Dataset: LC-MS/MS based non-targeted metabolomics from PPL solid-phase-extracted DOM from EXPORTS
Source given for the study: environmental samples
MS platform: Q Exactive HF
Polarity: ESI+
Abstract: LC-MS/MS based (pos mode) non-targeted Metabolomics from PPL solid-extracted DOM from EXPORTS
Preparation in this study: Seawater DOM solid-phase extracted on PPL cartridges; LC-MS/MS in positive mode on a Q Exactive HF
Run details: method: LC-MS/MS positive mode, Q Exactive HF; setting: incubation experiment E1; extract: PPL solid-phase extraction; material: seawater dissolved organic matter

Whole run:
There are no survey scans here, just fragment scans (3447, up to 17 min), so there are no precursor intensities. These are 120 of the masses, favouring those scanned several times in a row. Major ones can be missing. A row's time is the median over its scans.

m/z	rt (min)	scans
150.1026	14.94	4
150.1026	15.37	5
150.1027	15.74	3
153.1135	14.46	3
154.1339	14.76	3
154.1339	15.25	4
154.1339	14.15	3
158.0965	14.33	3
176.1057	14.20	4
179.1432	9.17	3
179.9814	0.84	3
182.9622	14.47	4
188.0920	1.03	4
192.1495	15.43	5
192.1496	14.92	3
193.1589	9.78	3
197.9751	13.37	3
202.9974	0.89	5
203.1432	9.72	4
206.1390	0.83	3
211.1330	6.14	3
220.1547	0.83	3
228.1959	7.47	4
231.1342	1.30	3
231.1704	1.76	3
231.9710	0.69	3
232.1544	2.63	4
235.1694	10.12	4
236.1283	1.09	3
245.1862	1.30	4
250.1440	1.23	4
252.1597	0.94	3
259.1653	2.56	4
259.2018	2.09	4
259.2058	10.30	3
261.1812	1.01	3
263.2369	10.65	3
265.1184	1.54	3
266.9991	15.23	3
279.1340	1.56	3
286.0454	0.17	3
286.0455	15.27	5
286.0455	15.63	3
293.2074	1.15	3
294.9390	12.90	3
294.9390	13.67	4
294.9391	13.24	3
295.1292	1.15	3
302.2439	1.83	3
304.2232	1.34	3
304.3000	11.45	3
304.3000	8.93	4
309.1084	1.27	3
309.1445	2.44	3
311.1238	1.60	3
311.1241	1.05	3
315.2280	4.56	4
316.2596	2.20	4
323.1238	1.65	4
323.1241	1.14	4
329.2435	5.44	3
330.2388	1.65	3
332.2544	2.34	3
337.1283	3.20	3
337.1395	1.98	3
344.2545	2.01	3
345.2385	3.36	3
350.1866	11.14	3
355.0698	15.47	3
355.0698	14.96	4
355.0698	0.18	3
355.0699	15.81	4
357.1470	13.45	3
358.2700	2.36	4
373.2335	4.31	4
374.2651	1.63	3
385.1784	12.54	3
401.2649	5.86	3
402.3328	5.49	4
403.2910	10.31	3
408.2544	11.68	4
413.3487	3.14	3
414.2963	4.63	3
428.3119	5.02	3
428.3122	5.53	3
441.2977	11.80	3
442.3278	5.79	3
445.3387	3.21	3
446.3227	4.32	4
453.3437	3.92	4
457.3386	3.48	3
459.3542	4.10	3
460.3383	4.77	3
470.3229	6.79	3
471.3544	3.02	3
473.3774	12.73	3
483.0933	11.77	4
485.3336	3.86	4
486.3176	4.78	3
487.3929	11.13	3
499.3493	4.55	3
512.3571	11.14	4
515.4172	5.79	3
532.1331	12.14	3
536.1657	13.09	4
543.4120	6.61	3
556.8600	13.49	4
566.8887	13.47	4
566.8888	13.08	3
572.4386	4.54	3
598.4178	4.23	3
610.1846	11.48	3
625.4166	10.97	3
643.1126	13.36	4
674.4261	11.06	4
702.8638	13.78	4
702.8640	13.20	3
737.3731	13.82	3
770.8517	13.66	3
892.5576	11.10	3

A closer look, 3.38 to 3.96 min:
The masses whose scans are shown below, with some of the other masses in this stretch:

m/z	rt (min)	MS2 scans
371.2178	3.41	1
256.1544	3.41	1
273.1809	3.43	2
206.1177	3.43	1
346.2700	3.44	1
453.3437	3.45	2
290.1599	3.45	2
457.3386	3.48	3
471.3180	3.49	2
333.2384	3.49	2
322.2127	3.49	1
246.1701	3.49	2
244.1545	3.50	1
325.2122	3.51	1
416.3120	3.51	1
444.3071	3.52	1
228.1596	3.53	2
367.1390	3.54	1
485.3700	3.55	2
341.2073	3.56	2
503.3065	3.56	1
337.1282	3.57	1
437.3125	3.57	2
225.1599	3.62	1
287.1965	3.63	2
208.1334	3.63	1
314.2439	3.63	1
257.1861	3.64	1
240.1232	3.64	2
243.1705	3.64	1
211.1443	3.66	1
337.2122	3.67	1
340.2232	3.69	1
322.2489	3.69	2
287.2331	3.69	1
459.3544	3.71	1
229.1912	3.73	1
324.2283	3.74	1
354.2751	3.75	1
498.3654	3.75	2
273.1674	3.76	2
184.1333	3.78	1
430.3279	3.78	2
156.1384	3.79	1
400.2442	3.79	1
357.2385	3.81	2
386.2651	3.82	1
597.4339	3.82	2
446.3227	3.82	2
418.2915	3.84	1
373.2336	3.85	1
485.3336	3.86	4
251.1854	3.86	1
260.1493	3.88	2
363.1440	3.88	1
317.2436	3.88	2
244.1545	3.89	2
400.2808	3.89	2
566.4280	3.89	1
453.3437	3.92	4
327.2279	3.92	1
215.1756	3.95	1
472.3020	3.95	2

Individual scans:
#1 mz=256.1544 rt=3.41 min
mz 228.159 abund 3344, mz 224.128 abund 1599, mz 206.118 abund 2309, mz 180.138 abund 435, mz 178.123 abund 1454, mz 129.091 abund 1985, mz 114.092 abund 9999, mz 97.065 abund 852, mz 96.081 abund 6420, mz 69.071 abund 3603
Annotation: Ion formula C13H22NO4+; adduct and structure open. Estimated probability 1.00. Likely class: Fatty Acyls.
Fragment ions: 228.159 = C12H22NO3+ | 224.128 = C12H18NO3+ | 206.118 = C12H16NO2+ | 180.138 = C11H18NO+ | 178.123 = C11H16NO+ | 129.091 = C7H13O2+ | 114.092 = C6H12NO+ | 97.065 = C6H9O+ | 96.081 = C6H10N+ | 69.071 = C5H9+

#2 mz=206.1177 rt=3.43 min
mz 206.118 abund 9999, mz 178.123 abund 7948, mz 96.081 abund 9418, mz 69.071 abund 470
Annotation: Ion formula C12H16NO2+; adduct and structure open. Estimated probability 0.99.
Fragment ions: 206.118 = C12H16NO2+ (precursor) | 178.123 = C11H16NO+ | 96.081 = C6H10N+ | 69.071 = C5H9+

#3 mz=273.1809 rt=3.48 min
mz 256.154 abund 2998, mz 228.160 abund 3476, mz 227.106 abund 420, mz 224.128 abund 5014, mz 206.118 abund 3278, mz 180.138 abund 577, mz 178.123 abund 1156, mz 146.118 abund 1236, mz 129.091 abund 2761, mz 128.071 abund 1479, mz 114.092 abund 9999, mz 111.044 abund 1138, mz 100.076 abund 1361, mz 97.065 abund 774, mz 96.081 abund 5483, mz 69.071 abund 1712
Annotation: Ion formula C13H25N2O4+; adduct and structure open. Estimated probability 1.00. Likely class: Fatty Acyls.
Fragment ions: 256.154 = C13H22NO4+ | 228.160 = C12H22NO3+ | 224.128 = C12H18NO3+ | 206.118 = C12H16NO2+ | 180.138 = C11H18NO+ | 178.123 = C11H16NO+ | 146.118 = C7H16NO2+ | 129.091 = C7H13O2+ | 128.071 = C6H10NO2+ | 114.092 = C6H12NO+ | 111.044 = C6H7O2+ | 100.076 = C5H10NO+ | 97.065 = C6H9O+ | 96.081 = C6H10N+ | 69.071 = C5H9+

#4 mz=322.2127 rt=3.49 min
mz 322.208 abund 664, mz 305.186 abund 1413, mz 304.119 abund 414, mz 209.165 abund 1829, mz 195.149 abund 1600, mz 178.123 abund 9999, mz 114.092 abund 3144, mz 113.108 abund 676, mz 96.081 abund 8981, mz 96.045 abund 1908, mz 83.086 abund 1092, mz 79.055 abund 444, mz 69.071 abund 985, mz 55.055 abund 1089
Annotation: Best ion formula, uncertain: C17H28N3O3+. Estimated probability 0.88.
Fragment ions: 305.186 = C17H25N2O3+ | 209.165 = C12H21N2O+ | 195.149 = C11H19N2O+ | 178.123 = C11H16NO+ | 114.092 = C6H12NO+ | 113.108 = C6H13N2+ | 96.081 = C6H10N+ | 96.045 = C5H6NO+ | 83.086 = C6H11+ | 79.055 = C6H7+ | 69.071 = C5H9+ | 55.055 = C4H7+

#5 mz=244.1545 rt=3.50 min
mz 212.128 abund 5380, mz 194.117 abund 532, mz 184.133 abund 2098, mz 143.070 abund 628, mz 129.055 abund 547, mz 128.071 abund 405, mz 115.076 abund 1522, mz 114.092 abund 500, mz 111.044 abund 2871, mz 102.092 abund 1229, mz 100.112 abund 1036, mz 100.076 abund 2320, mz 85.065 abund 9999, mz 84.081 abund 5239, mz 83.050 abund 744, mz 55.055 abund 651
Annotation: Ion formula C12H22NO4+; adduct and structure open. Estimated probability 1.00.
Fragment ions: 212.128 = C11H18NO3+ | 194.117 = C11H16NO2+ | 184.133 = C10H18NO2+ | 143.070 = C7H11O3+ | 129.055 = C6H9O3+ | 128.071 = C6H10NO2+ | 115.076 = C6H11O2+ | 114.092 = C6H12NO+ | 111.044 = C6H7O2+ | 102.092 = C5H12NO+ | 100.112 = C6H14N+ | 100.076 = C5H10NO+ | 85.065 = C5H9O+ | 84.081 = C5H10N+ | 83.050 = C5H7O+ | 55.055 = C4H7+

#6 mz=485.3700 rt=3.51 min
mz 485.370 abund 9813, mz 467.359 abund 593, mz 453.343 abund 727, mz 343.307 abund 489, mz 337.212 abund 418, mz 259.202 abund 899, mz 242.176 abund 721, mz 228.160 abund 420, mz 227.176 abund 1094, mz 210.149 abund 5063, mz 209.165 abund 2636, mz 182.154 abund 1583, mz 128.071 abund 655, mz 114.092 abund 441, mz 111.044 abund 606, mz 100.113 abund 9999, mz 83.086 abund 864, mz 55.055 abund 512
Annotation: Ion C25H49N4O5+, likely [M+H]+ of C25H48N4O5; structure open. Estimated probability 1.00.
Fragment ions: 485.370 = C25H49N4O5+ (precursor) | 467.359 = C25H47N4O4+ | 343.307 = C18H39N4O2+ | 259.202 = C13H27N2O3+ | 242.176 = C13H24NO3+ | 228.160 = C12H22NO3+ | 227.176 = C12H23N2O2+ | 210.149 = C12H20NO2+ | 209.165 = C12H21N2O+ | 182.154 = C11H20NO+ | 128.071 = C6H10NO2+ | 114.092 = C6H12NO+ | 111.044 = C6H7O2+ | 100.113 = C6H14N+ | 83.086 = C6H11+ | 55.055 = C4H7+

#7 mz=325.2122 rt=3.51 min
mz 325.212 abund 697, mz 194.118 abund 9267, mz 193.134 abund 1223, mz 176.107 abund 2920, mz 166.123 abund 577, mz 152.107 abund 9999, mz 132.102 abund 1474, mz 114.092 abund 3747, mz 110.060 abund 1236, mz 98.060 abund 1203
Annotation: Ion formula C17H29N2O4+; adduct and structure open. Estimated probability 0.99.
Fragment ions: 325.212 = C17H29N2O4+ (precursor) | 194.118 = C11H16NO2+ | 193.134 = C11H17N2O+ | 176.107 = C11H14NO+ | 166.123 = C10H16NO+ | 152.107 = C9H14NO+ | 132.102 = C6H14NO2+ | 114.092 = C6H12NO+ | 110.060 = C6H8NO+ | 98.060 = C5H8NO+

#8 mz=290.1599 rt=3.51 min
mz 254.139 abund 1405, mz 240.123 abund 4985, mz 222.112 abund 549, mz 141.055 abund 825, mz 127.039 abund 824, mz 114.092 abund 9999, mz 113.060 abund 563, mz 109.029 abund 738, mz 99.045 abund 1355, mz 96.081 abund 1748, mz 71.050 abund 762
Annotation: Ion C13H24NO6+, likely [M+H]+ of C13H23NO6; structure open. Estimated probability 0.92.
Fragment ions: 254.139 = C13H20NO4+ | 240.123 = C12H18NO4+ | 222.112 = C12H16NO3+ | 141.055 = C7H9O3+ | 127.039 = C6H7O3+ | 114.092 = C6H12NO+ | 113.060 = C6H9O2+ | 109.029 = C6H5O2+ | 99.045 = C5H7O2+ | 96.081 = C6H10N+ | 71.050 = C4H7O+

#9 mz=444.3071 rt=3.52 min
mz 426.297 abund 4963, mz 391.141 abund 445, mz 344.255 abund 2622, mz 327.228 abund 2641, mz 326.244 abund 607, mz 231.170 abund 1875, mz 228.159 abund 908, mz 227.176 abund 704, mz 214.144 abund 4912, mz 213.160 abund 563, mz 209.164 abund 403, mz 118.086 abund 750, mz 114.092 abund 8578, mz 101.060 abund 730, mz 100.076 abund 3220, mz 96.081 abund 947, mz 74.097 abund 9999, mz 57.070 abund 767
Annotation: Ion C22H42N3O6+, likely [M+H]+ of C22H41N3O6; structure open. Estimated probability 0.96.
Fragment ions: 426.297 = C22H40N3O5+ | 344.255 = C17H34N3O4+ | 327.228 = C17H31N2O4+ | 231.170 = C11H23N2O3+ | 228.159 = C12H22NO3+ | 227.176 = C12H23N2O2+ | 214.144 = C11H20NO3+ | 213.160 = C11H21N2O2+ | 209.164 = C12H21N2O+ | 118.086 = C5H12NO2+ | 114.092 = C6H12NO+ | 101.060 = C5H9O2+ | 100.076 = C5H10NO+ | 96.081 = C6H10N+ | 74.097 = C4H12N+ | 57.070 = C4H9+

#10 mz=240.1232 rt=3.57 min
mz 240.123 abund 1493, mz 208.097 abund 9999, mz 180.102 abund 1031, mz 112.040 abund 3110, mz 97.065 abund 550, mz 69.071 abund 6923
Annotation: Ion formula C12H18NO4+; adduct and structure open. Estimated probability 0.99.
Fragment ions: 240.123 = C12H18NO4+ (precursor) | 208.097 = C11H14NO3+ | 180.102 = C10H14NO2+ | 112.040 = C5H6NO2+ | 97.065 = C6H9O+ | 69.071 = C5H9+

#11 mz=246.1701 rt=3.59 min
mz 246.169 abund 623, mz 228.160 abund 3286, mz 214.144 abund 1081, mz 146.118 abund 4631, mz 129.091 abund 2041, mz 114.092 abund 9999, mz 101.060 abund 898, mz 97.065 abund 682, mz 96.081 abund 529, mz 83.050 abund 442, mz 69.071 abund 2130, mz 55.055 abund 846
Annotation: Ion formula C12H24NO4+; adduct and structure open. Estimated probability 1.00.
Fragment ions: 246.169 = C12H24NO4+ (precursor) | 228.160 = C12H22NO3+ | 214.144 = C11H20NO3+ | 146.118 = C7H16NO2+ | 129.091 = C7H13O2+ | 114.092 = C6H12NO+ | 101.060 = C5H9O2+ | 97.065 = C6H9O+ | 96.081 = C6H10N+ | 83.050 = C5H7O+ | 69.071 = C5H9+ | 55.055 = C4H7+

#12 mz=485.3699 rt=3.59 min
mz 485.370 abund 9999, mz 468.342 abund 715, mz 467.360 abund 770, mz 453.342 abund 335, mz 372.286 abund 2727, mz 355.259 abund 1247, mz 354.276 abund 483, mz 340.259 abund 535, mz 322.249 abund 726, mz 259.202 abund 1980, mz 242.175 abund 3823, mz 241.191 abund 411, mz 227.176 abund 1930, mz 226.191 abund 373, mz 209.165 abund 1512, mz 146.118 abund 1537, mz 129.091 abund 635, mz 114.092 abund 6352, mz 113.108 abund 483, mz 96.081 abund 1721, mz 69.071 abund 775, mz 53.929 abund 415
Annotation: Ion C25H49N4O5+, likely [M+H]+ of C25H48N4O5; structure open. Estimated probability 1.00. Likely class: Carboxylic acids and derivatives.
Structure candidates for C25H48N4O5 [M+H]+, most likely first: COC(=O)CCCCCNC(=O)CCCCCNC(=O)CCCCCNC(=O)CCCCCN (in silico) 0.21 | none of these 0.79
Fragment ions: 485.370 = C25H49N4O5+ (precursor) | 467.360 = C25H47N4O4+ | 372.286 = C19H38N3O4+ | 355.259 = C19H35N2O4+ | 354.276 = C19H36N3O3+ | 259.202 = C13H27N2O3+ | 242.175 = C13H24NO3+ | 241.191 = C13H25N2O2+ | 227.176 = C12H23N2O2+ | 209.165 = C12H21N2O+ | 146.118 = C7H16NO2+ | 129.091 = C7H13O2+ | 114.092 = C6H12NO+ | 113.108 = C6H13N2+ | 96.081 = C6H10N+ | 69.071 = C5H9+

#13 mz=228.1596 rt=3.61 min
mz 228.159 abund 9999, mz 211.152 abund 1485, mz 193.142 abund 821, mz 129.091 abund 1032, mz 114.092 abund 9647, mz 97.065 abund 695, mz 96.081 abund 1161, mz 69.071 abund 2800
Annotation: Ion formula C12H22NO3+; adduct and structure open. Estimated probability 1.00.
Fragment ions: 228.159 = C12H22NO3+ (precursor) | 129.091 = C7H13O2+ | 114.092 = C6H12NO+ | 97.065 = C6H9O+ | 96.081 = C6H10N+ | 69.071 = C5H9+

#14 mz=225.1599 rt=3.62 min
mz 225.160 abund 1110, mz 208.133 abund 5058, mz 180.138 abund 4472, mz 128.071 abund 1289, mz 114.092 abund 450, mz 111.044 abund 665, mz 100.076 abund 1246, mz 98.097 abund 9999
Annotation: Ion formula C12H21N2O2+; adduct and structure open. Possibly formed in the source. Estimated probability 0.99.
Fragment ions: 225.160 = C12H21N2O2+ (precursor) | 208.133 = C12H18NO2+ | 180.138 = C11H18NO+ | 128.071 = C6H10NO2+ | 114.092 = C6H12NO+ | 111.044 = C6H7O2+ | 100.076 = C5H10NO+ | 98.097 = C6H12N+

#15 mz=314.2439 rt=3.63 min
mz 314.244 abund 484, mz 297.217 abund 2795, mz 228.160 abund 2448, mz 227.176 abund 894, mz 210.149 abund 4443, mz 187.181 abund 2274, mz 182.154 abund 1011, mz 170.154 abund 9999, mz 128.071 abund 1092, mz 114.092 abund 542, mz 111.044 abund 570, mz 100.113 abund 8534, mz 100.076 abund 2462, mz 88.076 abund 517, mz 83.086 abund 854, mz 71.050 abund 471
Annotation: Ion C16H32N3O3+, likely [M+H]+ of C16H31N3O3; structure open. Estimated probability 0.92. Likely class: Fatty Acyls.
Fragment ions: 314.244 = C16H32N3O3+ (precursor) | 297.217 = C16H29N2O3+ | 228.160 = C12H22NO3+ | 227.176 = C12H23N2O2+ | 210.149 = C12H20NO2+ | 187.181 = C10H23N2O+ | 182.154 = C11H20NO+ | 170.154 = C10H20NO+ | 128.071 = C6H10NO2+ | 114.092 = C6H12NO+ | 111.044 = C6H7O2+ | 100.113 = C6H14N+ | 100.076 = C5H10NO+ | 88.076 = C4H10NO+ | 83.086 = C6H11+ | 71.050 = C4H7O+

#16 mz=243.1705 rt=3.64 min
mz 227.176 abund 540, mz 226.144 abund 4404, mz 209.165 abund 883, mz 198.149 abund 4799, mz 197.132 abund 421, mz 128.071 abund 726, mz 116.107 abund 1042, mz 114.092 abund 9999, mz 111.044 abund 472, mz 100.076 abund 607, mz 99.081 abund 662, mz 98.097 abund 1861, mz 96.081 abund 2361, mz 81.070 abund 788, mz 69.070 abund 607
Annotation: Ion formula C12H23N2O3+; adduct and structure open. Estimated probability 1.00.
Fragment ions: 226.144 = C12H20NO3+ | 198.149 = C11H20NO2+ | 128.071 = C6H10NO2+ | 116.107 = C6H14NO+ | 114.092 = C6H12NO+ | 111.044 = C6H7O2+ | 100.076 = C5H10NO+ | 99.081 = C6H11O+ | 98.097 = C6H12N+ | 96.081 = C6H10N+ | 81.070 = C6H9+ | 69.070 = C5H9+

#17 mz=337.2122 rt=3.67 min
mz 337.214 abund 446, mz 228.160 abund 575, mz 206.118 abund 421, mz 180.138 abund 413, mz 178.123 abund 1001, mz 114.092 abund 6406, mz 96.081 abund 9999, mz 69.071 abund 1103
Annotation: Ion C18H29N2O4+, likely [M+H]+ of C18H28N2O4; structure open. Estimated probability 0.83.
Fragment ions: 337.214 = C18H29N2O4+ (precursor) | 228.160 = C12H22NO3+ | 206.118 = C12H16NO2+ | 180.138 = C11H18NO+ | 178.123 = C11H16NO+ | 114.092 = C6H12NO+ | 96.081 = C6H10N+ | 69.071 = C5H9+

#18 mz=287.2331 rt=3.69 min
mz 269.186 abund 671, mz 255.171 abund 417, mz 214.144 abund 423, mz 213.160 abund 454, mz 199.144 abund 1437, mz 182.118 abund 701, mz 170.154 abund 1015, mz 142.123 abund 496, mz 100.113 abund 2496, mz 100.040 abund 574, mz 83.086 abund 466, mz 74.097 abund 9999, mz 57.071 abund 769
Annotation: Best ion formula, uncertain: C15H31N2O3+. Estimated probability 0.72.
Fragment ions: 214.144 = C11H20NO3+ | 213.160 = C11H21N2O2+ | 199.144 = C10H19N2O2+ | 170.154 = C10H20NO+ | 142.123 = C8H16NO+ | 100.113 = C6H14N+ | 100.040 = C4H6NO2+ | 83.086 = C6H11+ | 74.097 = C4H12N+ | 57.071 = C4H9+

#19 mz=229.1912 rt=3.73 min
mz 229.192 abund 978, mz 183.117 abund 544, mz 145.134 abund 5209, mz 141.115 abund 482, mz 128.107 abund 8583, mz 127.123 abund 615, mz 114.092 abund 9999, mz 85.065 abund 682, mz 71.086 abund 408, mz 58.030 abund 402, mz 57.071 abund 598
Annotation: Ion C12H25N2O2+, likely [M+H]+ of C12H24N2O2; structure open. Estimated probability 0.99.
Fragment ions: 229.192 = C12H25N2O2+ (precursor) | 145.134 = C7H17N2O+ | 128.107 = C7H14NO+ | 127.123 = C7H15N2+ | 114.092 = C6H12NO+ | 85.065 = C5H9O+ | 71.086 = C5H11+ | 58.030 = C2H4NO+ | 57.071 = C4H9+

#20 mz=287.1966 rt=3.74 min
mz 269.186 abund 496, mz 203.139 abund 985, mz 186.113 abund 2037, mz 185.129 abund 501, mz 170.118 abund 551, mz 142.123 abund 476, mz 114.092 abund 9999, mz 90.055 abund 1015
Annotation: Level 3: related to the [M+H]+ ion of a known compound, CCCCC(=O)NCCCCCC(=O)O, with +C3H5NO (+71.0371 Da). 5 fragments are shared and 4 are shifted. That gives C14H26N2O4 ([M+H]+). Treat the relationship as a lead only.
Fragment ions: 203.139 = C9H19N2O3+ | 185.129 = C9H17N2O2+ | 114.092 = C6H12NO+

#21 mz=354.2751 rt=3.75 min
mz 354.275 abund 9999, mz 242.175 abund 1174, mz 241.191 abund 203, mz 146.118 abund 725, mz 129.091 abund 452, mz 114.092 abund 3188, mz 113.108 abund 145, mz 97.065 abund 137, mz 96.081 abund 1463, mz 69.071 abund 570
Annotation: Best ion formula, uncertain: C19H36N3O3+. Estimated probability 0.62.
Fragment ions: 354.275 = C19H36N3O3+ (precursor) | 242.175 = C13H24NO3+ | 241.191 = C13H25N2O2+ | 146.118 = C7H16NO2+ | 129.091 = C7H13O2+ | 114.092 = C6H12NO+ | 113.108 = C6H13N2+ | 97.065 = C6H9O+ | 96.081 = C6H10N+ | 69.071 = C5H9+

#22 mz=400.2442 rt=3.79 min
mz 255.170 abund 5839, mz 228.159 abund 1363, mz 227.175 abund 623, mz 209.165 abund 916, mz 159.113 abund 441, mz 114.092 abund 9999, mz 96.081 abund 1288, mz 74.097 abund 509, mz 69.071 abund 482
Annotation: Best ion formula, uncertain: C19H34N3O6+. Another ion of the same compound would help confirm this. Estimated probability 0.90.
Fragment ions: 255.170 = C13H23N2O3+ | 228.159 = C12H22NO3+ | 227.175 = C12H23N2O2+ | 209.165 = C12H21N2O+ | 159.113 = C7H15N2O2+ | 114.092 = C6H12NO+ | 96.081 = C6H10N+ | 74.097 = C4H12N+ | 69.071 = C5H9+

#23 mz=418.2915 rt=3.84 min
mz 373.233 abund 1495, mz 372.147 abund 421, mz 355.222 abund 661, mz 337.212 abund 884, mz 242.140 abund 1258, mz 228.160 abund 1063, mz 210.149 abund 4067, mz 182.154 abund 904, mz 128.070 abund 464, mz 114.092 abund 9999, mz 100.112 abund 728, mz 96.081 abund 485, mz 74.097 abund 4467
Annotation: Ion formula C20H40N3O6+; adduct and structure open. Another ion of the same compound would help confirm this. Estimated probability 0.92.
Fragment ions: 242.140 = C12H20NO4+ | 228.160 = C12H22NO3+ | 210.149 = C12H20NO2+ | 182.154 = C11H20NO+ | 128.070 = C6H10NO2+ | 114.092 = C6H12NO+ | 100.112 = C6H14N+ | 96.081 = C6H10N+ | 74.097 = C4H12N+

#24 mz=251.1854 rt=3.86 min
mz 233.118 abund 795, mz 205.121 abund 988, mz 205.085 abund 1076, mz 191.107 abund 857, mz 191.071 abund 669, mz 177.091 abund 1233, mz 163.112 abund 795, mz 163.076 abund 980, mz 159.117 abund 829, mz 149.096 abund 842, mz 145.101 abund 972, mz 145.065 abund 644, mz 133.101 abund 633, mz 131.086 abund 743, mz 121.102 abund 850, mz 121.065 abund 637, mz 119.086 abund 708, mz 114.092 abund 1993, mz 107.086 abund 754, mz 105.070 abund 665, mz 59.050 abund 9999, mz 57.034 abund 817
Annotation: Ion C12H27O5+, likely [M+H]+ of C12H26O5; structure open. Estimated probability 0.78. Likely class: Organooxygen compounds.
Structure candidates for C12H26O5 [M+H]+, most likely first: Tetrapropylene glycol, CC(O)COC(C)COC(C)COC(C)CO 0.49 | CC(O)COC(C)COCC(C)OCC(C)O 0.04 | none of these 0.47
Fragment ions: 163.112 = C11H15O+ | 149.096 = C10H13O+ | 133.101 = C10H13+ | 131.086 = C10H11+ | 121.102 = C9H13+ | 121.065 = C8H9O+ | 119.086 = C9H11+ | 107.086 = C8H11+ | 105.070 = C8H9+ | 59.050 = C3H7O+ | 57.034 = C3H5O+

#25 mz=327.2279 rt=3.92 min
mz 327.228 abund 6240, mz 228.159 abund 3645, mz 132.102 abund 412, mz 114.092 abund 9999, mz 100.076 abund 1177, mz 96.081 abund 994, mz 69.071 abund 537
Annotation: Best ion formula, uncertain: C17H31N2O4+. Estimated probability 0.58.
Fragment ions: 327.228 = C17H31N2O4+ (precursor) | 228.159 = C12H22NO3+ | 132.102 = C6H14NO2+ | 114.092 = C6H12NO+ | 100.076 = C5H10NO+ | 96.081 = C6H10N+ | 69.071 = C5H9+

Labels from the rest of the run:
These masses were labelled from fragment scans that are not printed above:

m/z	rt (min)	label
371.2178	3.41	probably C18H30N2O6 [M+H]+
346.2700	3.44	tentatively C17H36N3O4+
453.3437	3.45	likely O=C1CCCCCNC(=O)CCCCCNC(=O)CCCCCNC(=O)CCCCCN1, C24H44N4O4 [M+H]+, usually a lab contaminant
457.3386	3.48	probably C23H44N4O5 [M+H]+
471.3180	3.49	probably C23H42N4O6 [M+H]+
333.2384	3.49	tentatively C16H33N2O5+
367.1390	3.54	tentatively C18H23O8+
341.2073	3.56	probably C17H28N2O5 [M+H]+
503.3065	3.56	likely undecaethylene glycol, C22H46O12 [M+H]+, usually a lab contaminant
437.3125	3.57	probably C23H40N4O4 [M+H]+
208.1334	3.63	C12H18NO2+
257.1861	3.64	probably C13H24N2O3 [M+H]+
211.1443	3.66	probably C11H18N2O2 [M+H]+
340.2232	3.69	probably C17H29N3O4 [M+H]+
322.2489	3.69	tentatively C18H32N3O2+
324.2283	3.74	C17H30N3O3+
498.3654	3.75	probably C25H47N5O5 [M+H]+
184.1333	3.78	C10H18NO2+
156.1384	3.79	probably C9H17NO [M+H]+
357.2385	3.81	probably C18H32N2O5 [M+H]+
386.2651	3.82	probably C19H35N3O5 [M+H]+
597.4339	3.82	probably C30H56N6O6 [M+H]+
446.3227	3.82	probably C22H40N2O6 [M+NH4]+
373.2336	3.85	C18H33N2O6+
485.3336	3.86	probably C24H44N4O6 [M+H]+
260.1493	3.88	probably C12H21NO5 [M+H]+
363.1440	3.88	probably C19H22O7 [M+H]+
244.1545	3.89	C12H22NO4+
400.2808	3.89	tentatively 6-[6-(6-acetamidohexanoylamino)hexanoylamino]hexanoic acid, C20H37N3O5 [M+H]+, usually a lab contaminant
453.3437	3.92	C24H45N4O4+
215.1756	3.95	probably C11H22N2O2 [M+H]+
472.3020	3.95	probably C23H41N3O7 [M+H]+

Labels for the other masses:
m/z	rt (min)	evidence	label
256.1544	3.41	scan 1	C13H22NO4+
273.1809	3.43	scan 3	C13H25N2O4+
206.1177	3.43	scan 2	C12H16NO2+
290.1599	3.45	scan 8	probably C13H23NO6 [M+H]+
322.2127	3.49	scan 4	tentatively C17H28N3O3+
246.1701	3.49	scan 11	C12H24NO4+
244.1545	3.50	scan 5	C12H22NO4+
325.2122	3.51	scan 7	C17H29N2O4+
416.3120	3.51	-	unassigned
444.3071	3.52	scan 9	probably C22H41N3O6 [M+H]+
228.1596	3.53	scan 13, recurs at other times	C12H22NO3+ (perhaps background, or a peak's tail)
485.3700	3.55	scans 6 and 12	probably C25H48N4O5 [M+H]+
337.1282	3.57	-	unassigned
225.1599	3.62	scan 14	C12H21N2O2+
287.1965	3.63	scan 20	probably C14H26N2O4 [M+H]+
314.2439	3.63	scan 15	probably C16H31N3O3 [M+H]+
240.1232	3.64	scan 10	C12H18NO4+
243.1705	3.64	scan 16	C12H23N2O3+
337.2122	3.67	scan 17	probably C18H28N2O4 [M+H]+
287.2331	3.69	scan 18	tentatively C15H31N2O3+
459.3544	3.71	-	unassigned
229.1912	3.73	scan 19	probably C12H24N2O2 [M+H]+
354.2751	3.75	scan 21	tentatively C19H36N3O3+
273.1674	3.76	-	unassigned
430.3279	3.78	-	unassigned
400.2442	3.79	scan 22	tentatively C19H34N3O6+
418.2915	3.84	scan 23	probably C20H40N3O6+
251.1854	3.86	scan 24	probably C12H26O5 [M+H]+
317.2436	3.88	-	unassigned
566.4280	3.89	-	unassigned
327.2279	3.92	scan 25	tentatively C17H31N2O4+